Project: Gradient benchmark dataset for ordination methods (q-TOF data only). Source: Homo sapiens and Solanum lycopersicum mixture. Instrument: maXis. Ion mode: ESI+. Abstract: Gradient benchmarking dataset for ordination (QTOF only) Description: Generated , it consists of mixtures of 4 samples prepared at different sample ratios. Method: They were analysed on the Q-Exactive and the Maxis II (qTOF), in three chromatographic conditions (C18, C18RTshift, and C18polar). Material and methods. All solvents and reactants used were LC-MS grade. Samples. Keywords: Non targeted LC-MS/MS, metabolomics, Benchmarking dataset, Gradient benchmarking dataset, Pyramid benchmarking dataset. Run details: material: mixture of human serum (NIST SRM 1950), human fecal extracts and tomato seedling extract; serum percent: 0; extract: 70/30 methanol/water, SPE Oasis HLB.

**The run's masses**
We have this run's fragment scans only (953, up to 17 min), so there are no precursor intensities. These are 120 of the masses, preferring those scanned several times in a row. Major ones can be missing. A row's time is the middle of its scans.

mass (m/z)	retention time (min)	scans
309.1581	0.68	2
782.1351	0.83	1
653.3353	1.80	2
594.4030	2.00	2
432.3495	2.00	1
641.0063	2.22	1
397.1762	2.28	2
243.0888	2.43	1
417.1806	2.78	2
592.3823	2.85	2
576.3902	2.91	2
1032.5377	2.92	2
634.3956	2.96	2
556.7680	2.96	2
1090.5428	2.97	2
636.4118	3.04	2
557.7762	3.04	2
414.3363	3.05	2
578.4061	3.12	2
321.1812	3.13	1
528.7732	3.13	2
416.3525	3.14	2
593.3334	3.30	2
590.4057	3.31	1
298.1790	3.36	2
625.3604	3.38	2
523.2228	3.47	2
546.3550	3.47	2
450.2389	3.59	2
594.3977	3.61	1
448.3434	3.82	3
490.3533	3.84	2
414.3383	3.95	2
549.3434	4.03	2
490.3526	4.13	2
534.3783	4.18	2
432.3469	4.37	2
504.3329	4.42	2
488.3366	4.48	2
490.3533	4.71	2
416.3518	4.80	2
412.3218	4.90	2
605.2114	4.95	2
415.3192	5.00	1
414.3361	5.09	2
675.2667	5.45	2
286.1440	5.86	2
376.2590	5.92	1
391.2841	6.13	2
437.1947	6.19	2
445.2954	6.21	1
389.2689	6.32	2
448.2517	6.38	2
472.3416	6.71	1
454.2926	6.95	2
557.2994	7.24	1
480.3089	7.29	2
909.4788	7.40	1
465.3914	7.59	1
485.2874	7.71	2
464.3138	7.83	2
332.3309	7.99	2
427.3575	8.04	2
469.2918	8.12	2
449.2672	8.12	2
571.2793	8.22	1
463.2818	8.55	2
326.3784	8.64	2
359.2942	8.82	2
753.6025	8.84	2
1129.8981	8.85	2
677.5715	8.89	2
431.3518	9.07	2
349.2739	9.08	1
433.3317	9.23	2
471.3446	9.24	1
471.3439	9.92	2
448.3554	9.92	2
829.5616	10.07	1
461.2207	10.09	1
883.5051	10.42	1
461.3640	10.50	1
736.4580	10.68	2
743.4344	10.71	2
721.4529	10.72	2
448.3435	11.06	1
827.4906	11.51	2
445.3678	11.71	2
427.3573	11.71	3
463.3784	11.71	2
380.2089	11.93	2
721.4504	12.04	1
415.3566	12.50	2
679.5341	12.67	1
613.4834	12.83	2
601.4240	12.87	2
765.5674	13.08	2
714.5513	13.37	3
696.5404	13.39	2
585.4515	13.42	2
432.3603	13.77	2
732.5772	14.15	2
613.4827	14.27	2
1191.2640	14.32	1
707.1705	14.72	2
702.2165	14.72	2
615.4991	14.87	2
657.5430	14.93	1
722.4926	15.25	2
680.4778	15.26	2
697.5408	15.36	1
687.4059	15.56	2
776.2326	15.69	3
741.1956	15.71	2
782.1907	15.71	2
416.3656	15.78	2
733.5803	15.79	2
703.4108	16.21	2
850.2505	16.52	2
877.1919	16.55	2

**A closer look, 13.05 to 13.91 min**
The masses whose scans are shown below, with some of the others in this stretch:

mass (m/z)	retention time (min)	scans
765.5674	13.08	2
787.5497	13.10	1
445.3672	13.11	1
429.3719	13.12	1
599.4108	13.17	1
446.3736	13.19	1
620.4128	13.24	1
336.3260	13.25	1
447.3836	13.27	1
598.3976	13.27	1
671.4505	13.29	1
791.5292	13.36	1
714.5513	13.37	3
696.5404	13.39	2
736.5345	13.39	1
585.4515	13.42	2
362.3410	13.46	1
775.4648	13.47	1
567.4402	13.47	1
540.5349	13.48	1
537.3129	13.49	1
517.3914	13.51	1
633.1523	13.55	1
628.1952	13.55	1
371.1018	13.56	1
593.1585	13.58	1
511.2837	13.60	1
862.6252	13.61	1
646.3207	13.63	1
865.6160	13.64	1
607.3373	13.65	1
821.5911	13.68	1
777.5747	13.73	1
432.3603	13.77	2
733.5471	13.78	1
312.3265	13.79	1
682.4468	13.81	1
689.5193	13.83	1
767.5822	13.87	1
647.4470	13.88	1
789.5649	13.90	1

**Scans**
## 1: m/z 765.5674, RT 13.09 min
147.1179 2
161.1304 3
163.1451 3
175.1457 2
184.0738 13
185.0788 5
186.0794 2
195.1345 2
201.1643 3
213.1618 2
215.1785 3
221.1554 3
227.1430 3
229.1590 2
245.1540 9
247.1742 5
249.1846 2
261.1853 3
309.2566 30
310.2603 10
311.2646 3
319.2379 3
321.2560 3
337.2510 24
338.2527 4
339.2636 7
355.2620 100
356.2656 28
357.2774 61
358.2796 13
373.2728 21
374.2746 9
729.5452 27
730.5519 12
Best ion formula, uncertain: C48H77O7+. Confidence 0.51.
Peak assignments:
- 730.5519 C48H74O5+•
- 729.5452 C48H73O5+ loss of 2 H2O
- 373.2728 C24H37O3+
- 357.2774 C24H37O2+
- 355.2620 C24H35O2+
- 337.2510 C24H33O+
- 309.2566 C23H33+
- 245.1540 C16H21O2+
Ranked candidates for C48H76O7 [M+H]+:
- 0.16 CC(CCC(=O)OC1CCC2(C)C(CCC3C2CC(O)C2(C)C(C(C)CCC(=O)O)CCC32)C1)C1CCC2C3CCC4CC(O)CCC4(C)C3CC(=O)C12C
- 0.84 not listed

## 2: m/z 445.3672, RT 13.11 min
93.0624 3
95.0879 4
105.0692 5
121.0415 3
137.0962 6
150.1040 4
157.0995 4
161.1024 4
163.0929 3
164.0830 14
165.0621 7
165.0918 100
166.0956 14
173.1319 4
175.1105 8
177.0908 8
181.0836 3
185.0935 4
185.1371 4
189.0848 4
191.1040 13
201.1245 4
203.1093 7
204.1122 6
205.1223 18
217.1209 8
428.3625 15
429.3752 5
Best ion formula, uncertain: C29H49O3+. Confidence 0.72. Class: Prenol lipids.
Peak assignments:
- 205.1223 C13H17O2+
- 177.0908 C11H13O2+
- 165.0918 C10H13O2+
- 164.0830 C10H12O2+•
- 137.0962 C9H13O+
- 105.0692 C8H9+
Ranked candidates for C29H48O3 [M+H]+:
- 0.07 Cc1c(C)c2c(c(C)c1O)CC(=O)C(C)(CCCC(C)CCCC(C)CCCC(C)C)O2
- 0.06 Cc1c(C)c2c(c(C)c1O)CCC(C)(CCCC(C)CCCC(C)CCCC1(C)CO1)O2 (in silico)
- 0.05 Cc1c(C)c2c(c(C)c1O)CCC(C)(CCCC(C)CCCC(C)CCCC(C)C=O)O2 (in silico)
- 0.82 not listed

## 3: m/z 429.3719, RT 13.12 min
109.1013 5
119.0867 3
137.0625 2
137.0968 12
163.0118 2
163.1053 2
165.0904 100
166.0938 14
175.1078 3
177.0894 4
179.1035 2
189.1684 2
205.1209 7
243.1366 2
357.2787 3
Best ion formula, uncertain: C29H49O2+. A better scan would help confirm this. Confidence 0.74.
Peak assignments:
- 165.0904 C10H13O2+
- 137.0968 C9H13O+
- 109.1013 C8H13+

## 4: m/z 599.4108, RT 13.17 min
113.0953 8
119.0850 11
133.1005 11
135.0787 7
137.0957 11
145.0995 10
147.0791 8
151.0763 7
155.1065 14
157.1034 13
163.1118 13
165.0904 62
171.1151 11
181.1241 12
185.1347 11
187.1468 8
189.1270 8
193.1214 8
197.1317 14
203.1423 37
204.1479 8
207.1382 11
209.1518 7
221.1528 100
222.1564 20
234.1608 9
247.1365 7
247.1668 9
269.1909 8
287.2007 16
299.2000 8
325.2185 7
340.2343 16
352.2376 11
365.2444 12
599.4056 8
Best ion formula, uncertain: C40H55O4+. Confidence 0.76. Class: Prenol lipids.
Peak assignments:
- 599.4056 C40H55O4+ (precursor)
- 299.2000 C20H27O2+
- 287.2007 C19H27O2+
- 269.1909 C19H25O+
- 221.1528 C14H21O2+
- 207.1382 C13H19O2+
- 203.1423 C14H19O+
- 197.1317 C15H17+
- 193.1214 C12H17O2+
- 189.1270 C13H17O+
- 165.0904 C10H13O2+
- 163.1118 C11H15O+
- 155.1065 C9H15O2+
- 137.0957 C9H13O+
- 133.1005 C10H13+
- 119.0850 C9H11+
- 113.0953 C7H13O+

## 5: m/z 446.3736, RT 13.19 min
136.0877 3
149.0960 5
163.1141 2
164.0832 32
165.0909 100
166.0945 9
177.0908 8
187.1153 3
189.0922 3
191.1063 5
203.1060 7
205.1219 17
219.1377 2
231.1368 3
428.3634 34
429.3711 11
Best ion formula, uncertain: C29H49O3+. What was isolated is the M+1 isotope of that ion. Confidence 0.53.

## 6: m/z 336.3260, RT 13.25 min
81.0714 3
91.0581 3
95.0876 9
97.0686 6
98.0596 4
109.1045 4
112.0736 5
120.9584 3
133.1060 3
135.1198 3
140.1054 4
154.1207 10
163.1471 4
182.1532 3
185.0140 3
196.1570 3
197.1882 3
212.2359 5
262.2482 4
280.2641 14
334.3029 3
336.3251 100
Best ion formula, uncertain: C22H42NO+.

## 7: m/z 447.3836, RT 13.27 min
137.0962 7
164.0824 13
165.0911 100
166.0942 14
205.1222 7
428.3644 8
Tentatively Cc1c(C)c2c(c(C)c1O)CCC(C)(CCCC(C)CC(O)CC(C)CCCC(C)C)O2 or a related isomer (C29H50O3, [M+H]+). Confidence 0.52. Class: Prenol lipids.
Peak assignments:
- 205.1222 C13H17O2+
- 165.0911 C10H13O2+
- 164.0824 C10H12O2+•
- 137.0962 C9H13O+

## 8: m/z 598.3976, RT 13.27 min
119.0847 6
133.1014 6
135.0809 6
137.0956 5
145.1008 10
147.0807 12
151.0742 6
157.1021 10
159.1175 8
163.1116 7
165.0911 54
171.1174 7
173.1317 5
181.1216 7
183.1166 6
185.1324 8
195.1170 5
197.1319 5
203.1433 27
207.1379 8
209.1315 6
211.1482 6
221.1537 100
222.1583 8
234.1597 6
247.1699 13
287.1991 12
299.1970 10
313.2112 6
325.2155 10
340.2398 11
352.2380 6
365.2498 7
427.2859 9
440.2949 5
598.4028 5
Low-mass fragments fit 171.1174 C13H15+, 159.1175 C12H15+, 145.1008 C11H13+, 135.0809 C9H11O+, 133.1014 C10H13+, 119.0847 C9H11+.

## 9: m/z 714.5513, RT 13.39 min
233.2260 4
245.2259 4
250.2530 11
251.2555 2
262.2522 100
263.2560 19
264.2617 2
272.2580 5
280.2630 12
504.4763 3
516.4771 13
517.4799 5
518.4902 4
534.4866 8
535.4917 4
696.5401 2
C40H76NO9+; most likely C40H75NO9 as [M+H]+. No structure assigned. Confidence 0.99. Class: Sphingolipids.
Peak assignments:
- 534.4866 C34H64NO3+
- 516.4771 C34H62NO2+
- 280.2630 C18H34NO+
- 272.2580 C16H34NO2+
- 262.2522 C18H32N+
- 250.2530 C17H32N+
- 245.2259 C18H29+

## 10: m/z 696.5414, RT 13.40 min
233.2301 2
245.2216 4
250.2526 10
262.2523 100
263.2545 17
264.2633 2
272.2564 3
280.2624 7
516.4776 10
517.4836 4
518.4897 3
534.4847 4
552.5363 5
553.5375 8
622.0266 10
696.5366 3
Elutes with scan 9, and together they fit one molecule, C40H75NO9, as [M+H]+ there and [M+H-H2O]+ here. So this ion is probably C40H74NO8+.
Peak assignments:
- 696.5366 C40H74NO8+ (precursor)
- 552.5363 C35H70NO3+
- 516.4776 C34H62NO2+
- 280.2624 C18H34NO+
- 262.2523 C18H32N+
- 250.2526 C17H32N+

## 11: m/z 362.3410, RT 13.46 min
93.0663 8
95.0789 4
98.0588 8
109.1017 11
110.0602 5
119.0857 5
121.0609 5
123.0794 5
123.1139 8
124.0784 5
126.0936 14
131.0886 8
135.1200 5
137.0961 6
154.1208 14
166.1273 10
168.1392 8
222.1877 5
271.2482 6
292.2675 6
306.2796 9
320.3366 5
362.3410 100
Best ion formula, uncertain: C24H44NO+. A better scan would help confirm this.

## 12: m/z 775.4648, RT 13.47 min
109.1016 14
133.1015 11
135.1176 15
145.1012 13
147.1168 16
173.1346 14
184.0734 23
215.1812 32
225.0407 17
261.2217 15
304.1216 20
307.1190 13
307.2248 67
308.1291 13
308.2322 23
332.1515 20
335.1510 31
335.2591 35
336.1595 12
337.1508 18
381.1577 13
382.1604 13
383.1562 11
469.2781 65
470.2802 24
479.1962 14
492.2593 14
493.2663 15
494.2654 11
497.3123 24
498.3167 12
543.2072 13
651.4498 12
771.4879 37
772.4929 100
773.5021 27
Low-mass fragments fit 147.1168 C11H15+, 145.1012 C11H13+, 135.1176 C10H15+, 133.1015 C10H13+, 109.1016 C8H13+.

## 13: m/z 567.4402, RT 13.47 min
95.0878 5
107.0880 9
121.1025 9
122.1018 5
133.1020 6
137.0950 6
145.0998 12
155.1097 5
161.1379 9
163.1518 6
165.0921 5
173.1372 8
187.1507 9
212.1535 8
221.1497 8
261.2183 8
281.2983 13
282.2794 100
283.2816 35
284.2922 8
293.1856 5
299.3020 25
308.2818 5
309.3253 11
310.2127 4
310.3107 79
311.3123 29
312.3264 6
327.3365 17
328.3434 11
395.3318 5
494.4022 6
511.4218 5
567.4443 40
Best ion formula, uncertain: C37H59O4+. This ion alone may not settle the call. Much of the strong signal is not assigned to this ion.

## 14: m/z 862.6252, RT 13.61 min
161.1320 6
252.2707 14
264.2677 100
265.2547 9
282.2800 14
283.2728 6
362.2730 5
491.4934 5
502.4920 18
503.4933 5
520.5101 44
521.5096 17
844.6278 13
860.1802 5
Tentatively the lipid Hex2Cer 34:1;O2 (C46H87NO13, [M+H]+). A better scan would help confirm this. Confidence 0.58.
Peak assignments:
- 520.5101 C34H66NO2+
- 282.2800 C18H36NO+
- 264.2677 C18H34N+
- 161.1320 C12H17+

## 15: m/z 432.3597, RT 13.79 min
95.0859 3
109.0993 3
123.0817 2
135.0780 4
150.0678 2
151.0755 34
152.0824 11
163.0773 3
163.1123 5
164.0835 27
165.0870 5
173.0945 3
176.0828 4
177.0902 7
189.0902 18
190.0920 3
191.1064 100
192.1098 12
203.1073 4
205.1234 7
Tentative formulas, best first: C24H51NO3P+ 0.29; C26H46N3O2+ 0.11.

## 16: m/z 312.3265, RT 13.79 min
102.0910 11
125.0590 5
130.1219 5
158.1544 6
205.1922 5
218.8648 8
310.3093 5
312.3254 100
Best ion formula, uncertain: C20H42NO+.

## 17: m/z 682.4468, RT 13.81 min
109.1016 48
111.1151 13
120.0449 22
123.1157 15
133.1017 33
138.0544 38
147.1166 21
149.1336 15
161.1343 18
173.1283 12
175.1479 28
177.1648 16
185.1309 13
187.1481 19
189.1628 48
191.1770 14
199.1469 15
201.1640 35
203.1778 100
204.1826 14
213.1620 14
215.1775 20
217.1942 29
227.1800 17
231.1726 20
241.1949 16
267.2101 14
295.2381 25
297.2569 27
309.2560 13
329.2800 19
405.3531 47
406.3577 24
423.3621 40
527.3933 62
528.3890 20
Best ion formula, uncertain: C44H60NO5+. Confidence 0.82.
Peak assignments:
- 423.3621 C30H47O+
- 406.3577 C30H46+•
- 405.3531 C30H45+
- 297.2569 C22H33+
- 267.2101 C20H27+
- 241.1949 C18H25+
- 227.1800 C17H23+
- 217.1942 C16H25+
- 201.1640 C15H21+
- 189.1628 C14H21+
- 187.1481 C14H19+
- 175.1479 C13H19+
- 147.1166 C11H15+
- 138.0544 C7H8NO2+
- 133.1017 C10H13+
- 120.0449 C7H6NO+
- 109.1016 C8H13+

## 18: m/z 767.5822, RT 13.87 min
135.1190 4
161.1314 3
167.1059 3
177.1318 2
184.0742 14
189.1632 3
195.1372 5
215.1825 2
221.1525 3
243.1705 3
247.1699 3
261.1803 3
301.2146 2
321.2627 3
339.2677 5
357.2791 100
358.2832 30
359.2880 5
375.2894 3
Tentatively CC(CCC(=O)OC1CCC2(C)C(CCC3C2CC(O)C2(C)C(C(C)CCC(=O)O)CCC32)C1)C1CCC2C3CCC4CC(O)CCC4(C)C3CC(O)C12C or a related isomer (C48H78O7, [M+H]+). Confidence 0.51. Class: Steroids and steroid derivatives.
Peak assignments:
- 357.2791 C24H37O2+
- 339.2677 C24H35O+
- 195.1372 C12H19O2+

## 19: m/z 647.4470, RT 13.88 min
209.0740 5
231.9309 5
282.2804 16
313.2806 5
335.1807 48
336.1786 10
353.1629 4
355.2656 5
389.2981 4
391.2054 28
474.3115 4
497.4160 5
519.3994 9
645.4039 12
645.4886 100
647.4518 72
Best ion formula, uncertain: C36H64NaO8+. A better scan would help confirm this.

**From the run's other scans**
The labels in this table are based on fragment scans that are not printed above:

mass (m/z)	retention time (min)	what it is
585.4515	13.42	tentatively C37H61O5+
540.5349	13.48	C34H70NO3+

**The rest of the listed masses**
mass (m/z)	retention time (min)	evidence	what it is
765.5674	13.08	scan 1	tentatively C48H77O7+
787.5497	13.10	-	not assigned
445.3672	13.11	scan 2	tentatively C29H49O3+
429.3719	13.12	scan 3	tentatively C29H49O2+
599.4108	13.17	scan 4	tentatively C40H55O4+
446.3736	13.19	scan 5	perhaps an isotope peak of C29H49O3+
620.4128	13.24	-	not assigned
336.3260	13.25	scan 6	tentatively C22H42NO+
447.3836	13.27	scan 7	tentatively Cc1c(C)c2c(c(C)c1O)CCC(C)(CCCC(C)CC(O)CC(C)CCCC(C)C)O2 or an isomer, C29H50O3 [M+H]+
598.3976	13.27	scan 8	not assigned
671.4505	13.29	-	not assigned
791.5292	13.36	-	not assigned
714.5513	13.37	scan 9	probably C40H75NO9 [M+H]+
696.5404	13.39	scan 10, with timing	probably [M+H-H2O]+ of the molecule that gives 714.5513 (C40H75NO9)
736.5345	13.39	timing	probably [M+Na]+ of the molecule that gives 714.5513 (C40H75NO9)
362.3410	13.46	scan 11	tentatively C24H44NO+
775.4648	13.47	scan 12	not assigned
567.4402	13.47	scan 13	tentatively C37H59O4+ (the spectrum may be mixed)
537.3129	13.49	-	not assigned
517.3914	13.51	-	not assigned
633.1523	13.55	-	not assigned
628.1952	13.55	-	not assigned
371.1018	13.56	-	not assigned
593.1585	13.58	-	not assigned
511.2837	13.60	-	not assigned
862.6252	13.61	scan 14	tentatively Hex2Cer 34:1;O2, C46H87NO13 [M+H]+
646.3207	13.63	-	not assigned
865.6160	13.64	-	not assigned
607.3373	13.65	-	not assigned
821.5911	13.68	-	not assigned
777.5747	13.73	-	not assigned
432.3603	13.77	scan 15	not assigned
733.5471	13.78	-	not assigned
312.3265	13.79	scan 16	tentatively C20H42NO+
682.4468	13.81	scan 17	tentatively C44H60NO5+
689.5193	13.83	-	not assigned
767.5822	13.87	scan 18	tentatively CC(CCC(=O)OC1CCC2(C)C(CCC3C2CC(O)C2(C)C(C(C)CCC(=O)O)CCC32)C1)C1CCC2C3CCC4CC(O)CCC4(C)C3CC(O)C12C or an isomer, C48H78O7 [M+H]+
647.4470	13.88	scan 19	tentatively C36H64NaO8+
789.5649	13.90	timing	probably [M+Na]+ of the molecule that gives 767.5822 (C48H78O7)

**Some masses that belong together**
- At 13.37 min, 3 masses probably come from one molecule, C40H75NO9: 714.5513 [M+H]+, 736.5345 [M+Na]+ and 696.5404 [M+H-H2O]+.
- At 13.87 min, 2 masses probably come from one molecule, tentatively CC(CCC(=O)OC1CCC2(C)C(CCC3C2CC(O)C2(C)C(C(C)CCC(=O)O)CCC32)C1)C1CCC2C3CCC4CC(O)CCC4(C)C3CC(O)C12C or an isomer (C48H78O7): 767.5822 [M+H]+ and 789.5649 [M+Na]+.